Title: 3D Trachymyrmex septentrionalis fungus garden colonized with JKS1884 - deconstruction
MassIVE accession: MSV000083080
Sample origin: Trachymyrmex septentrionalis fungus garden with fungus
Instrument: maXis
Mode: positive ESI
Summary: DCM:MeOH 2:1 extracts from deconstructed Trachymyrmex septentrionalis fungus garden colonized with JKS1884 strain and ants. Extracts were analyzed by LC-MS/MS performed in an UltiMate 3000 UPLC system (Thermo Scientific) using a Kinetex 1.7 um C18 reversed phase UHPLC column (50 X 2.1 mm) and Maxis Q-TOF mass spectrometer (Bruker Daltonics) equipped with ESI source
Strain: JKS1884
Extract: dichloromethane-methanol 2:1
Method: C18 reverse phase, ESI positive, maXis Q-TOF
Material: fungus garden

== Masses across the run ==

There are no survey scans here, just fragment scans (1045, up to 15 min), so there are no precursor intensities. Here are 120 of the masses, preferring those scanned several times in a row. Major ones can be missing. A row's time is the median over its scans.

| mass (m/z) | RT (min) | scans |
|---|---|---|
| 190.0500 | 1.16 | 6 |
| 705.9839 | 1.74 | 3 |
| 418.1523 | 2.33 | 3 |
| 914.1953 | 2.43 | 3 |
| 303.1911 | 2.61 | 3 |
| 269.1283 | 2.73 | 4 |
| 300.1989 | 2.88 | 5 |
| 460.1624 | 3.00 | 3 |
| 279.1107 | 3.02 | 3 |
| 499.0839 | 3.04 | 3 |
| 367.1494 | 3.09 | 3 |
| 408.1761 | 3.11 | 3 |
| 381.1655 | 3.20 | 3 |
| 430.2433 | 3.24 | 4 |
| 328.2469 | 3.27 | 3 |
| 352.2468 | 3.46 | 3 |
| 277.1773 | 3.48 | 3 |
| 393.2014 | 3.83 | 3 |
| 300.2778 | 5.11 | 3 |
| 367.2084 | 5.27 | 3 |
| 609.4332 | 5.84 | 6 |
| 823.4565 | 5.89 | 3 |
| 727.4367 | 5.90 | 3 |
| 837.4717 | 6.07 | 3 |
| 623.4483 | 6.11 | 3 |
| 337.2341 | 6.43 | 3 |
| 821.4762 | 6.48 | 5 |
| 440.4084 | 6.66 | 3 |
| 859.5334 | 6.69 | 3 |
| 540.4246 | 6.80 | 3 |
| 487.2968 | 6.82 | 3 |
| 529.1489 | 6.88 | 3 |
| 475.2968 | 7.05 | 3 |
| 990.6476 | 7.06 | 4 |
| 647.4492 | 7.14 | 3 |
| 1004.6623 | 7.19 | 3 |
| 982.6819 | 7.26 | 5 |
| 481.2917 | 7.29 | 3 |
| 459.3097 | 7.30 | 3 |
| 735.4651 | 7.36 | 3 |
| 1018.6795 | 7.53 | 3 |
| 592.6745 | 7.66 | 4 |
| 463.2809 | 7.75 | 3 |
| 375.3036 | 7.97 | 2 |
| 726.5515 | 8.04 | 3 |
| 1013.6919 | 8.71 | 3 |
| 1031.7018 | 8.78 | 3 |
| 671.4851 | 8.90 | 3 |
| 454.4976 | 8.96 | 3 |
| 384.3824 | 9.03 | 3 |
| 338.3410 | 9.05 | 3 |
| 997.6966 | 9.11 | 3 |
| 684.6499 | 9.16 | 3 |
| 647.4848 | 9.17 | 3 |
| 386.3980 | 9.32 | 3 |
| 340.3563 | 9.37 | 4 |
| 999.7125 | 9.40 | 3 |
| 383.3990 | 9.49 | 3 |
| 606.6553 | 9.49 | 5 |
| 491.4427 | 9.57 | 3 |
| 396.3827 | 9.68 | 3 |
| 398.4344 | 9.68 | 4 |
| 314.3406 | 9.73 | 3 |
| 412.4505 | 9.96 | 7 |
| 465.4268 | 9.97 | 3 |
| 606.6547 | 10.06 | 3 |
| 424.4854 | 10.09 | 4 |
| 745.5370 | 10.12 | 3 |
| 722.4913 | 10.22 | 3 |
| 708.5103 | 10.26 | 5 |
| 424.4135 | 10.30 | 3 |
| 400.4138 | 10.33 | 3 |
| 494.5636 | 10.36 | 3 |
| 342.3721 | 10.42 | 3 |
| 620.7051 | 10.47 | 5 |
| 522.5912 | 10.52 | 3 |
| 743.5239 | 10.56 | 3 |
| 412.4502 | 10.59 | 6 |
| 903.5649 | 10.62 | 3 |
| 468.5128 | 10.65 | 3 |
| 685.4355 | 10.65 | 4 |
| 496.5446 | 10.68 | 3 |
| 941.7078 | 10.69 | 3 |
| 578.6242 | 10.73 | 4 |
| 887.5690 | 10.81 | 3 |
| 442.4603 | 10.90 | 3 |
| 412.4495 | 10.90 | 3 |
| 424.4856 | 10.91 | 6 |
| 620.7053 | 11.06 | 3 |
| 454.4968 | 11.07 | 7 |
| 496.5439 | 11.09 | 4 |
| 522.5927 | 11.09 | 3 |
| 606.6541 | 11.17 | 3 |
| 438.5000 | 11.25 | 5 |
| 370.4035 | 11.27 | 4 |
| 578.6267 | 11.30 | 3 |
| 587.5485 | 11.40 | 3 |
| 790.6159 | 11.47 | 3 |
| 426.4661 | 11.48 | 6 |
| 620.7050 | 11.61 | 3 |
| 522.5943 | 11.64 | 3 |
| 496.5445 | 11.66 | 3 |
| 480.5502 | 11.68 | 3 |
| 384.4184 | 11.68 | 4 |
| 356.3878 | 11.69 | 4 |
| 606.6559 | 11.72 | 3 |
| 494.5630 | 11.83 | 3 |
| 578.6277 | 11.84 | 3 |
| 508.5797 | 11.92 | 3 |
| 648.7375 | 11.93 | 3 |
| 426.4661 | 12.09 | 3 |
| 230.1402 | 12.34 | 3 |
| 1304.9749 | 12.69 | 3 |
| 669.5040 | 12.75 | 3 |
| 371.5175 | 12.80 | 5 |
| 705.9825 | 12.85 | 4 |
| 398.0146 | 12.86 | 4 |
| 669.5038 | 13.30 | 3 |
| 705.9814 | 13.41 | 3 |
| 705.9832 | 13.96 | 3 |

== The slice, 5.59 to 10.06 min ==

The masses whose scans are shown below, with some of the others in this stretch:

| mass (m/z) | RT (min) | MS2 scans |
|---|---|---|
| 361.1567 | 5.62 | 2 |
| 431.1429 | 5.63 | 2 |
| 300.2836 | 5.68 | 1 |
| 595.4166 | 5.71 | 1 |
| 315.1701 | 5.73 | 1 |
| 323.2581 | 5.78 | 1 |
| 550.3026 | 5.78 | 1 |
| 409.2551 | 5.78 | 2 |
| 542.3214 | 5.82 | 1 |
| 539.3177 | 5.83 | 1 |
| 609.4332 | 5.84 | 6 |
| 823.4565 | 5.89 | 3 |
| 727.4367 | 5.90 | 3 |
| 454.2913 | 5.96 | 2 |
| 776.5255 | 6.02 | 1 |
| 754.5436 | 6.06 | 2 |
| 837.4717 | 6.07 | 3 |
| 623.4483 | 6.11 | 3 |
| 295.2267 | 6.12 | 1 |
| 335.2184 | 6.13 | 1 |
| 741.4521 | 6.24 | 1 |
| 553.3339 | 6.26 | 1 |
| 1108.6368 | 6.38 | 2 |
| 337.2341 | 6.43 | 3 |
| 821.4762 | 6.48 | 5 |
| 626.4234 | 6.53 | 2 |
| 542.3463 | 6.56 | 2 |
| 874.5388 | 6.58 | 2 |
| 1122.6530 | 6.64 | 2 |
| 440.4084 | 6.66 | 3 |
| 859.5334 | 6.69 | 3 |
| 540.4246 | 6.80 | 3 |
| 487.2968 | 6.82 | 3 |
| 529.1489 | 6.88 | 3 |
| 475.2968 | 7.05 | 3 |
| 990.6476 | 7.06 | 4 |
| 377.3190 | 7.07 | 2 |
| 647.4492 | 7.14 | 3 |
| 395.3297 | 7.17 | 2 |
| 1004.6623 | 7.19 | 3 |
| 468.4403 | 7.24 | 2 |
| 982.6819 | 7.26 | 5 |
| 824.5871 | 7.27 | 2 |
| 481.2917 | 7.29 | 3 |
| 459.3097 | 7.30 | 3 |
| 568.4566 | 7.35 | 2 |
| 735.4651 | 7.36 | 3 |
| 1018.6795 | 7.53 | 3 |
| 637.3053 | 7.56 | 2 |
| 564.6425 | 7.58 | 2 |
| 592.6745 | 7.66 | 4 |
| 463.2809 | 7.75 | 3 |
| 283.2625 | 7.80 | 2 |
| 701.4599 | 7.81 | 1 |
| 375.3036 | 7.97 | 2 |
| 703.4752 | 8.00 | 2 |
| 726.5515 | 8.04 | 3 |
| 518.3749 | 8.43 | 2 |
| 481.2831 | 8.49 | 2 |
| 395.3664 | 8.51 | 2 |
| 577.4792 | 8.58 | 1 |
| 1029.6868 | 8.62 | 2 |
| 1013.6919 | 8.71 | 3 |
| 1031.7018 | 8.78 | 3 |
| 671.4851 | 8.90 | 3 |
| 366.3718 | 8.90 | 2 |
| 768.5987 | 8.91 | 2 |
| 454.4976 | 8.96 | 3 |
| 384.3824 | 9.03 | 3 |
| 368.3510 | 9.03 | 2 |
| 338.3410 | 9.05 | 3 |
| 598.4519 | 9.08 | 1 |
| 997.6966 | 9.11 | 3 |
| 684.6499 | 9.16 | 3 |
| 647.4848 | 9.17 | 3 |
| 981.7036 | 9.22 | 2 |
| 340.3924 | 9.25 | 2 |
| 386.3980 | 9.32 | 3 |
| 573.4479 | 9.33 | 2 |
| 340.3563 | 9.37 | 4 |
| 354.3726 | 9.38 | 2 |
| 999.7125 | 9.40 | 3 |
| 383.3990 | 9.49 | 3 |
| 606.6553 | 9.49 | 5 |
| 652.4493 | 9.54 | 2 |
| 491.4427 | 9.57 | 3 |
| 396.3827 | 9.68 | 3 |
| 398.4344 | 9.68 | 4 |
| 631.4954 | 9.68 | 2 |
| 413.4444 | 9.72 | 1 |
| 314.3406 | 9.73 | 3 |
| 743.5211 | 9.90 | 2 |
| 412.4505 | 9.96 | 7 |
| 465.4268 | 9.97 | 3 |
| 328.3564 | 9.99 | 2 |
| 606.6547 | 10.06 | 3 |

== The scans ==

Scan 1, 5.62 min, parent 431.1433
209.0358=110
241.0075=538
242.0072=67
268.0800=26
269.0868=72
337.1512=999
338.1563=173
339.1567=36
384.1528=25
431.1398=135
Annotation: Ion formula probably C20H28N2NaO3S2+.

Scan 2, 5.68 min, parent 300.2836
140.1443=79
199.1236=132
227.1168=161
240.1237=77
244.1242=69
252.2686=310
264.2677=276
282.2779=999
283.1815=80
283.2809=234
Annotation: No annotation.

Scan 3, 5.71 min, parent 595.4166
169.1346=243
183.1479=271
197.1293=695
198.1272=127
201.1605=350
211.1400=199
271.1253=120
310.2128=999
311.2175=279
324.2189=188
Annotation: By mass alone: 169.1346 C9H17N2O+.

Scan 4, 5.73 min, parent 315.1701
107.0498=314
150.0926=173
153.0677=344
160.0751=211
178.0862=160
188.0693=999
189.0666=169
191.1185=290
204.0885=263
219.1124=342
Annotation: By mass alone: 107.0498 C7H7O+.

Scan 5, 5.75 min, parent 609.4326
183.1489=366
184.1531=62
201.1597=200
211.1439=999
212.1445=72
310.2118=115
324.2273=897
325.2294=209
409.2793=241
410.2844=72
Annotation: Ion C31H57N6O6+, likely [M+H]+ of C31H56N6O6; structure open. (p = 0.82).
Structure candidates for C31H56N6O6 [M+H]+, most likely first:
0.13 CCC(C)C(NC(=O)C1CCCN1)C(=O)NC(CC(C)C)C(=O)NC(C)(C)C(=O)N1CCCC1C(=O)NC(CO)C(C)C
0.87 not listed
Annotated peaks:
183.1489: C10H19N2O+
201.1597: C10H21N2O2+
211.1439: C11H19N2O2+
409.2793: C16H37N6O6+

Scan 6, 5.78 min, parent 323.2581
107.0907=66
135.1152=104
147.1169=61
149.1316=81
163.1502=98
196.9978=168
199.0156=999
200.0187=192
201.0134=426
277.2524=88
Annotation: Ion formula probably C20H35O3+. Much of the strong signal is not assigned to this ion.

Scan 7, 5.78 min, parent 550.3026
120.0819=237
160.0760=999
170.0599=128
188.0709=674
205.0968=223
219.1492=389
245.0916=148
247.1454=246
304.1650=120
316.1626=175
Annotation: Ion C30H40N5O5+, likely [M+H]+ of C30H39N5O5; structure open. (p = 0.81).
Annotated peaks:
120.0819: C8H10N+
160.0760: C10H10NO+
170.0599: C11H8NO+
188.0709: C11H10NO2+
205.0968: C11H13N2O2+
219.1492: C13H19N2O+
245.0916: C13H13N2O3+
247.1454: C14H19N2O2+
304.1650: C16H22N3O3+
316.1626: C12H22N5O5+

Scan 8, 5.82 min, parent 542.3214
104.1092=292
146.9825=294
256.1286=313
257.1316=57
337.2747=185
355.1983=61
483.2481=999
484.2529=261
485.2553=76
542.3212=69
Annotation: Ion C26H50NNaO7P+, likely [M+Na]+ of C26H50NO7P; structure open. (p = 0.95).
Annotated peaks:
146.9825: C2H5NaO4P+
337.2747: C21H37O3+
483.2481: C23H41NaO7P+ loss of C3H9N
542.3212: precursor

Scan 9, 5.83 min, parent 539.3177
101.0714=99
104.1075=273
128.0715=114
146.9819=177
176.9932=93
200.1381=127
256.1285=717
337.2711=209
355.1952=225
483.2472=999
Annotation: By mass alone: 128.0715 C6H10NO2+, 104.1075 C5H14NO+, 101.0714 C4H9N2O+.

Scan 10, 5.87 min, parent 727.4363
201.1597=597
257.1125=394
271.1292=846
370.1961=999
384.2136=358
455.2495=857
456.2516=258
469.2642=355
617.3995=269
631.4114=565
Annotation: Formula candidates: C37H63N2O12+, score 0.10.

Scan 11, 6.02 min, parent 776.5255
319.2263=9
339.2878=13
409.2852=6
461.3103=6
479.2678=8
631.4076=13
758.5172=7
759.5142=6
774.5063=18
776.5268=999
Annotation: Ion formula probably C38H71N7NaO8+. (p = 0.88). Likely class: Polypeptides. Another ion of the same compound would help confirm this.
Annotated peaks:
758.5172: C38H69N7NaO7+ loss of H2O
776.5268: precursor

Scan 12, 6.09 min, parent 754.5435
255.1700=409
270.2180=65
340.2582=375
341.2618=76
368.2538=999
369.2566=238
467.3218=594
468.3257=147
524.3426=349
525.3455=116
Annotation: [M+H]+ of C38H71N7O8; a weak lead is Hypocrin NPDG C, CCCCCCCC(=O)NC(C)(C)C(=O)NCC(=O)NC(CC(C)C)C(=O)NC(C)(C)C(=O)NCC(=O)NC(C(=O)NC(CO)CC(C)C)C(C)CC or something close to it. (p = 0.52). Likely class: Polypeptides.
Annotated peaks:
255.1700: C13H23N2O3+
270.2180: C14H28N3O2+

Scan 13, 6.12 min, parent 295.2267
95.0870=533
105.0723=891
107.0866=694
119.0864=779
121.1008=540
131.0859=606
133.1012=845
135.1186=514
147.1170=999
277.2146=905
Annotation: The ion is C18H31O3+. A better scan would help confirm this.

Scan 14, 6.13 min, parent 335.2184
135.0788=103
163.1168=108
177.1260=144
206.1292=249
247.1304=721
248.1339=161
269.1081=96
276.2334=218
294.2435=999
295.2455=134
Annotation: The ion is C18H32NaO4+. Much of the strong signal is not assigned to this ion.

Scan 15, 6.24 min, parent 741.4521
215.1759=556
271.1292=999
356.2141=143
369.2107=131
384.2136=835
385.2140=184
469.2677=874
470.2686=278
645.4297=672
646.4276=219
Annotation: Formula candidates: C38H65N2O12+, score 0.11.

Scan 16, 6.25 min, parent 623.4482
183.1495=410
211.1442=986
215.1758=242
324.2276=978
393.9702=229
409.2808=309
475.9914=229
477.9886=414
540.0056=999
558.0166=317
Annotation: Ion formula probably C32H59N6O6+.

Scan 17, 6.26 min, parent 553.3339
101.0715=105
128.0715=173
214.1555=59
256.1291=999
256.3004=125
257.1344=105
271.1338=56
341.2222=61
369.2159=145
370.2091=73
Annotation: By mass alone: 128.0715 C6H10NO2+, 101.0715 C4H9N2O+.

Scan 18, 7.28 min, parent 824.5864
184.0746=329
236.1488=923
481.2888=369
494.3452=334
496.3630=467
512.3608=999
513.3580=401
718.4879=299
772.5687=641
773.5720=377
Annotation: No annotation.

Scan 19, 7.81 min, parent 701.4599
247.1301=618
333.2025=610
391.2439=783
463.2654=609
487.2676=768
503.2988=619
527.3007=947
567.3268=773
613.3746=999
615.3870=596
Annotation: Formula candidates: C43H59F2N4O2+, score 0.16.

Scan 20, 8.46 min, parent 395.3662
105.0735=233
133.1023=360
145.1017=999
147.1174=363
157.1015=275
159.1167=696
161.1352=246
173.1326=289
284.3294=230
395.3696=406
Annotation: The ion is C29H47+. A better scan would help confirm this. (p = 0.94).
Annotated peaks:
133.1023: C10H13+
145.1017: C11H13+
147.1174: C11H15+
157.1015: C12H13+
159.1167: C12H15+
173.1326: C13H17+
395.3696: precursor

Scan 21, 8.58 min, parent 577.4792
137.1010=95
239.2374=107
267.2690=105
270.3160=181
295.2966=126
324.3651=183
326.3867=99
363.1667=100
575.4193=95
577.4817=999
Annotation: Unknown.

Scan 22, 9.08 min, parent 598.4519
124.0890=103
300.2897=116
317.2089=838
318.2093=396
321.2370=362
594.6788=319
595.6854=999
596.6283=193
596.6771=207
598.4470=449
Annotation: Unknown.

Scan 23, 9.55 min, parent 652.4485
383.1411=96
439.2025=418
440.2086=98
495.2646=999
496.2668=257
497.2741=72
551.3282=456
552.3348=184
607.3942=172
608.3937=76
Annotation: Formula candidates: C40H63NO4P+, score 0.08. Mass differences fit C2H7N to 607.3942.

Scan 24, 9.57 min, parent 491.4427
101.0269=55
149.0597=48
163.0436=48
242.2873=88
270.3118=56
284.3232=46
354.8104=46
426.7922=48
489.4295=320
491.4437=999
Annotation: Formula candidates: C32H59O3+, score 0.11.

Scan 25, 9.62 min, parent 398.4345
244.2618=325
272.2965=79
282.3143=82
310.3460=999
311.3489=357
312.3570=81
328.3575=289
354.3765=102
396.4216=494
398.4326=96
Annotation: Ion formula probably C26H56NO+. A better scan would help confirm this. (p = 0.86).
Annotated peaks:
272.2965: C17H38NO+ loss of C9H18
310.3460: C21H44N+ loss of C5H12O
328.3575: C21H46NO+ loss of C5H10
398.4326: precursor

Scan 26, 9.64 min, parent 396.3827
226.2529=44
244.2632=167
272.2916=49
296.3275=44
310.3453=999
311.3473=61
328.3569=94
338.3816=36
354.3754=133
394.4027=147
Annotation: Ion formula probably C25H50NO2+. A better scan would help confirm this.

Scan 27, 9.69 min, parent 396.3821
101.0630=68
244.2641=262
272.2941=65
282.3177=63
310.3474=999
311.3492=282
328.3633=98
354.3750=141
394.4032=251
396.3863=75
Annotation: Ion formula probably C25H50NO2+. A better scan would help confirm this. (p = 0.86).
Annotated peaks:
244.2641: C15H34NO+ loss of C10H16O
272.2941: C17H38NO+ loss of C8H12O
310.3474: C21H44N+ loss of C4H6O2
354.3750: C23H48NO+ loss of C2H2O
396.3863: precursor

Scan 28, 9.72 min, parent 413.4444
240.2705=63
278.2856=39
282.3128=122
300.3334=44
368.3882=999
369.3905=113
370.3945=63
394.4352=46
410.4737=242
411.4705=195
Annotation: Formula candidates: C26H57N2O+, score 0.08. Mass differences fit C2H7N to 368.3882.

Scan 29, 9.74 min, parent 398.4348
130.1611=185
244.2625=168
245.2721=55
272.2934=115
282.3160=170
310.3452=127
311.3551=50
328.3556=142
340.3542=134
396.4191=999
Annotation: Ion formula probably C26H56NO+. A better scan would help confirm this.

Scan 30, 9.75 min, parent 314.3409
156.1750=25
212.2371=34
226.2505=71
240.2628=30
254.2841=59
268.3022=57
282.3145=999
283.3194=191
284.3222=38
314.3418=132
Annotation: Formula candidates: C20H44NO+, score 0.54. Top candidate: [M+H]+ of C20H43NO. Assuming C20H44NO+: fragment formulas: 282.3145 C19H40N+, 254.2841 C17H36N+. Mass differences fit CH4O to 282.3145.

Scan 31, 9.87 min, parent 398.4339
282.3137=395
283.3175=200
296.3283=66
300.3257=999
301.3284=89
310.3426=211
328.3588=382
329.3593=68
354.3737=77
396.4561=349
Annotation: Ion formula probably C26H56NO+. A better scan would help confirm this. (p = 0.77).
Annotated peaks:
300.3257: C19H42NO+ loss of C7H14
328.3588: C21H46NO+ loss of C5H10
354.3737: C23H48NO+ loss of C3H8

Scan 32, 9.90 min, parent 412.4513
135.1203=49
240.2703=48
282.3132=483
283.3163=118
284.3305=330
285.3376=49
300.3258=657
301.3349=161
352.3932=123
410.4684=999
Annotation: The ion is C27H58NO+. A better scan would help confirm this.

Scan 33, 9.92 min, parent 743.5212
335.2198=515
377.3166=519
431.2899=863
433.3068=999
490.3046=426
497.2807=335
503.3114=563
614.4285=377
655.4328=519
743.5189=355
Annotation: No confident match or formula.

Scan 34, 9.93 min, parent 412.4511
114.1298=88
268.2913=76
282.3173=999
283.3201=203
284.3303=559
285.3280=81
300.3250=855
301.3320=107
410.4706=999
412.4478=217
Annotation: Ion C27H58NO+, likely [M]+ of C27H58NO; structure open. A better scan would help confirm this. (p = 0.85).
Annotated peaks:
282.3173: C19H40N+ loss of C8H18O
284.3303: C19H42N+ loss of C8H16O
300.3250: C19H42NO+ loss of C8H16
412.4478: precursor

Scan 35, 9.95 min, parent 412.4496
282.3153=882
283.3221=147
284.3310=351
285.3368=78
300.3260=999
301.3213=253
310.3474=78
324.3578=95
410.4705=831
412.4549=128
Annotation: Ion C27H58NO+, likely [M]+ of C27H58NO; structure open. A better scan would help confirm this. (p = 0.80).
Annotated peaks:
282.3153: C19H40N+ loss of C8H18O
284.3310: C19H42N+ loss of C8H16O
300.3260: C19H42NO+ loss of C8H16
310.3474: C21H44N+ loss of C6H14O
412.4549: precursor

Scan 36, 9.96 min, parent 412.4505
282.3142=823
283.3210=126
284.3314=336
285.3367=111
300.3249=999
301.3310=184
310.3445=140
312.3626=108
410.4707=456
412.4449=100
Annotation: The ion is C27H58NO+. A better scan would help confirm this.

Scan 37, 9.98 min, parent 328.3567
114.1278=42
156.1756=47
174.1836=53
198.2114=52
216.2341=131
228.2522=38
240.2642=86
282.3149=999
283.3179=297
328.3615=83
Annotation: Ion C21H46NO+, likely [M+H]+ of C21H45NO; structure open. A better scan would help confirm this. (p = 0.84).
Annotated peaks:
114.1278: C7H16N+
156.1756: C10H22N+ loss of C11H24O
282.3149: C19H40N+ loss of C2H6O
328.3615: precursor

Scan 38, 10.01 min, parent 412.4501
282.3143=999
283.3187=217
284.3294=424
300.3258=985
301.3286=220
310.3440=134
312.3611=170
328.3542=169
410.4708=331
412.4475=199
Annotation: The ion is C27H58NO+. A better scan would help confirm this.

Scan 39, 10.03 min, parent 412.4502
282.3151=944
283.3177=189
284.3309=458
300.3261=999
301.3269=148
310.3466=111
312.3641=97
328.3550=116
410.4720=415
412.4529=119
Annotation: Ion formula probably C27H58NO+. (p = 0.74).
Annotated peaks:
282.3151: C19H40N+ loss of C8H18O
284.3309: C19H42N+ loss of C8H16O
300.3261: C19H42NO+ loss of C8H16
310.3466: C21H44N+ loss of C6H14O
312.3641: C21H46N+ loss of C6H12O
412.4529: precursor

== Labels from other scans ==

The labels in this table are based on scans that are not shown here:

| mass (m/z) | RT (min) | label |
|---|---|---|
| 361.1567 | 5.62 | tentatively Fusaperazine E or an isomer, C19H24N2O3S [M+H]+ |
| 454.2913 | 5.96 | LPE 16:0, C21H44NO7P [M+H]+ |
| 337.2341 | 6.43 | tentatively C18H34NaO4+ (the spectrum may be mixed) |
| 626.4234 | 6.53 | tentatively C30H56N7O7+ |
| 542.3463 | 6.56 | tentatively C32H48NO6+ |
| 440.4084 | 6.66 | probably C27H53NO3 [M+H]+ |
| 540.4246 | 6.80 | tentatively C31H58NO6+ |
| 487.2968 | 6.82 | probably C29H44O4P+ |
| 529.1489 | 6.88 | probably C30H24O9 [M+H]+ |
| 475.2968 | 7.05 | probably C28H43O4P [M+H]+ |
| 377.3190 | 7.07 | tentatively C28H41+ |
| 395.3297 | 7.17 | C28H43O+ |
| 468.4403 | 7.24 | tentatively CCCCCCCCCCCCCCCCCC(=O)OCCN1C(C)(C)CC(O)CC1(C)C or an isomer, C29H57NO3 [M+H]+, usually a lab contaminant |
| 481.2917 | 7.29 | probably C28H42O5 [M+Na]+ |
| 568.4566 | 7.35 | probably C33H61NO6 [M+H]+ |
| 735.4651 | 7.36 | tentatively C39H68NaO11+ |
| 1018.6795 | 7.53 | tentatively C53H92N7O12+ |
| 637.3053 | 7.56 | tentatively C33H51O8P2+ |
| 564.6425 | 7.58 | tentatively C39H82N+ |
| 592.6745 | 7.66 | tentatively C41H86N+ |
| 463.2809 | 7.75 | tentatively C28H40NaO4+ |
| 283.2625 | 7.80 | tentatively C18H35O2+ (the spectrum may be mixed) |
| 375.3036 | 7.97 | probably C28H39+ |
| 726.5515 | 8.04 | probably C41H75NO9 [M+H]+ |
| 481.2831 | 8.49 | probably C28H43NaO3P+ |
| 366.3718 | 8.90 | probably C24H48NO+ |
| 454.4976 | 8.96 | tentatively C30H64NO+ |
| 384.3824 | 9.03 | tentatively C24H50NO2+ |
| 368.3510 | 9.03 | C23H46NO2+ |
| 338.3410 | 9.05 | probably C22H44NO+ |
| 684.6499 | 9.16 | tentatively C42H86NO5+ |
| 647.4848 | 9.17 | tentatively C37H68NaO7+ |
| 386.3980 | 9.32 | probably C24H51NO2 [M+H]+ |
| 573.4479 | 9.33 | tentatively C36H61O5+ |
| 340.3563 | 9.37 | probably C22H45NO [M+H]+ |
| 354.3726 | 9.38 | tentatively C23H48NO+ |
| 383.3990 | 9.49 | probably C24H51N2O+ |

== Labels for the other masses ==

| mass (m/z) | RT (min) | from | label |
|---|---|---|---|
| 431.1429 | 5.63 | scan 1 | tentatively C20H28N2NaO3S2+ |
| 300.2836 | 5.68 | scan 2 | unlabelled |
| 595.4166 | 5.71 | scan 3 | unlabelled |
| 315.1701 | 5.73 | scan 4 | unlabelled |
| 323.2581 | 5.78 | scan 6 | tentatively C20H35O3+ (the spectrum may be mixed) |
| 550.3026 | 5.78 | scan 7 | probably C30H39N5O5 [M+H]+ |
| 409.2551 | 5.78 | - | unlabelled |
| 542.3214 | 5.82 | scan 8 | probably C26H50NO7P [M+Na]+ |
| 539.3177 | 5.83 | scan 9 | unlabelled |
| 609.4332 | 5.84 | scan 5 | probably C31H56N6O6 [M+H]+ |
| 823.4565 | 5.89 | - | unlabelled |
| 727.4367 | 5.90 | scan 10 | unlabelled |
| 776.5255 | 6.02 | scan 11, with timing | probably [M+Na]+ of the molecule that gives 754.5436 (tentatively Hypocrin NPDG C or an isomer) |
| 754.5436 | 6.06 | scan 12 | tentatively Hypocrin NPDG C or an isomer, C38H71N7O8 [M+H]+ |
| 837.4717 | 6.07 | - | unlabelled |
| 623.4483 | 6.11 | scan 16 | tentatively C32H59N6O6+ |
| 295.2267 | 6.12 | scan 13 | probably C18H31O3+ |
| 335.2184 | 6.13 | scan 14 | probably C18H32NaO4+ (the spectrum may be mixed) |
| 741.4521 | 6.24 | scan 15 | unlabelled |
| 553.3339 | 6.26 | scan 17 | unlabelled |
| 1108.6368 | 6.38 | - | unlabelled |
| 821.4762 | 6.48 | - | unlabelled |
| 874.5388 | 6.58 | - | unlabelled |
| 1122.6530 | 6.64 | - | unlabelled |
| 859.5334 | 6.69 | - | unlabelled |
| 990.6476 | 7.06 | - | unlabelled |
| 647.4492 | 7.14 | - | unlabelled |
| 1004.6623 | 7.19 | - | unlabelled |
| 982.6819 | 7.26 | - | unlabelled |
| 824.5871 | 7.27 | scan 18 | unlabelled |
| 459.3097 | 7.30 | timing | probably [M+H]+ of the molecule that gives 481.2917 (C28H42O5) |
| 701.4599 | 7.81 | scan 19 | unlabelled |
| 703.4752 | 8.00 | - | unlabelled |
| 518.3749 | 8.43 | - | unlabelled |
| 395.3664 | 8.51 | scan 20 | probably C29H47+ |
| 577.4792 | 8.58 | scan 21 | unlabelled |
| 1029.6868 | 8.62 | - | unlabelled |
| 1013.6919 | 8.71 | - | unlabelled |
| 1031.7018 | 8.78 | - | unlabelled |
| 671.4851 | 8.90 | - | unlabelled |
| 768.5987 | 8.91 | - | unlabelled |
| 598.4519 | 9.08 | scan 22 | unlabelled |
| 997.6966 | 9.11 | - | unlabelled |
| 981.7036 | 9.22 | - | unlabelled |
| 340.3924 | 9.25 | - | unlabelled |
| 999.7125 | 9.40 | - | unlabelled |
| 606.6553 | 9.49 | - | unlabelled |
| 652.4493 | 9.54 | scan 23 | unlabelled |
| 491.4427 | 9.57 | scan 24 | unlabelled |
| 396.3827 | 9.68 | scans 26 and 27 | tentatively C25H50NO2+ |
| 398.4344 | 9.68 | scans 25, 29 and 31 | tentatively C26H56NO+ |
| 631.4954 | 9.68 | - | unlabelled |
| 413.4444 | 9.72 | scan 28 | unlabelled |
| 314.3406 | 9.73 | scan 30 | unlabelled |
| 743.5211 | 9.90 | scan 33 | unlabelled |
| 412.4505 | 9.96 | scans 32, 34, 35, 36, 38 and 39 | probably C27H58NO [M]+ |
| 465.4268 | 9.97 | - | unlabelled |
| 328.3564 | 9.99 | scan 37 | probably C21H45NO [M+H]+ |
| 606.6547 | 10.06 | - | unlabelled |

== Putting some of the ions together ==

- At 6.06 min, 2 masses probably come from one molecule, tentatively Hypocrin NPDG C or an isomer (C38H71N7O8): 754.5436 [M+H]+ and 776.5255 [M+Na]+.
- At 7.29 min, 2 masses probably come from one molecule, C28H42O5: 481.2917 [M+Na]+ and 459.3097 [M+H]+.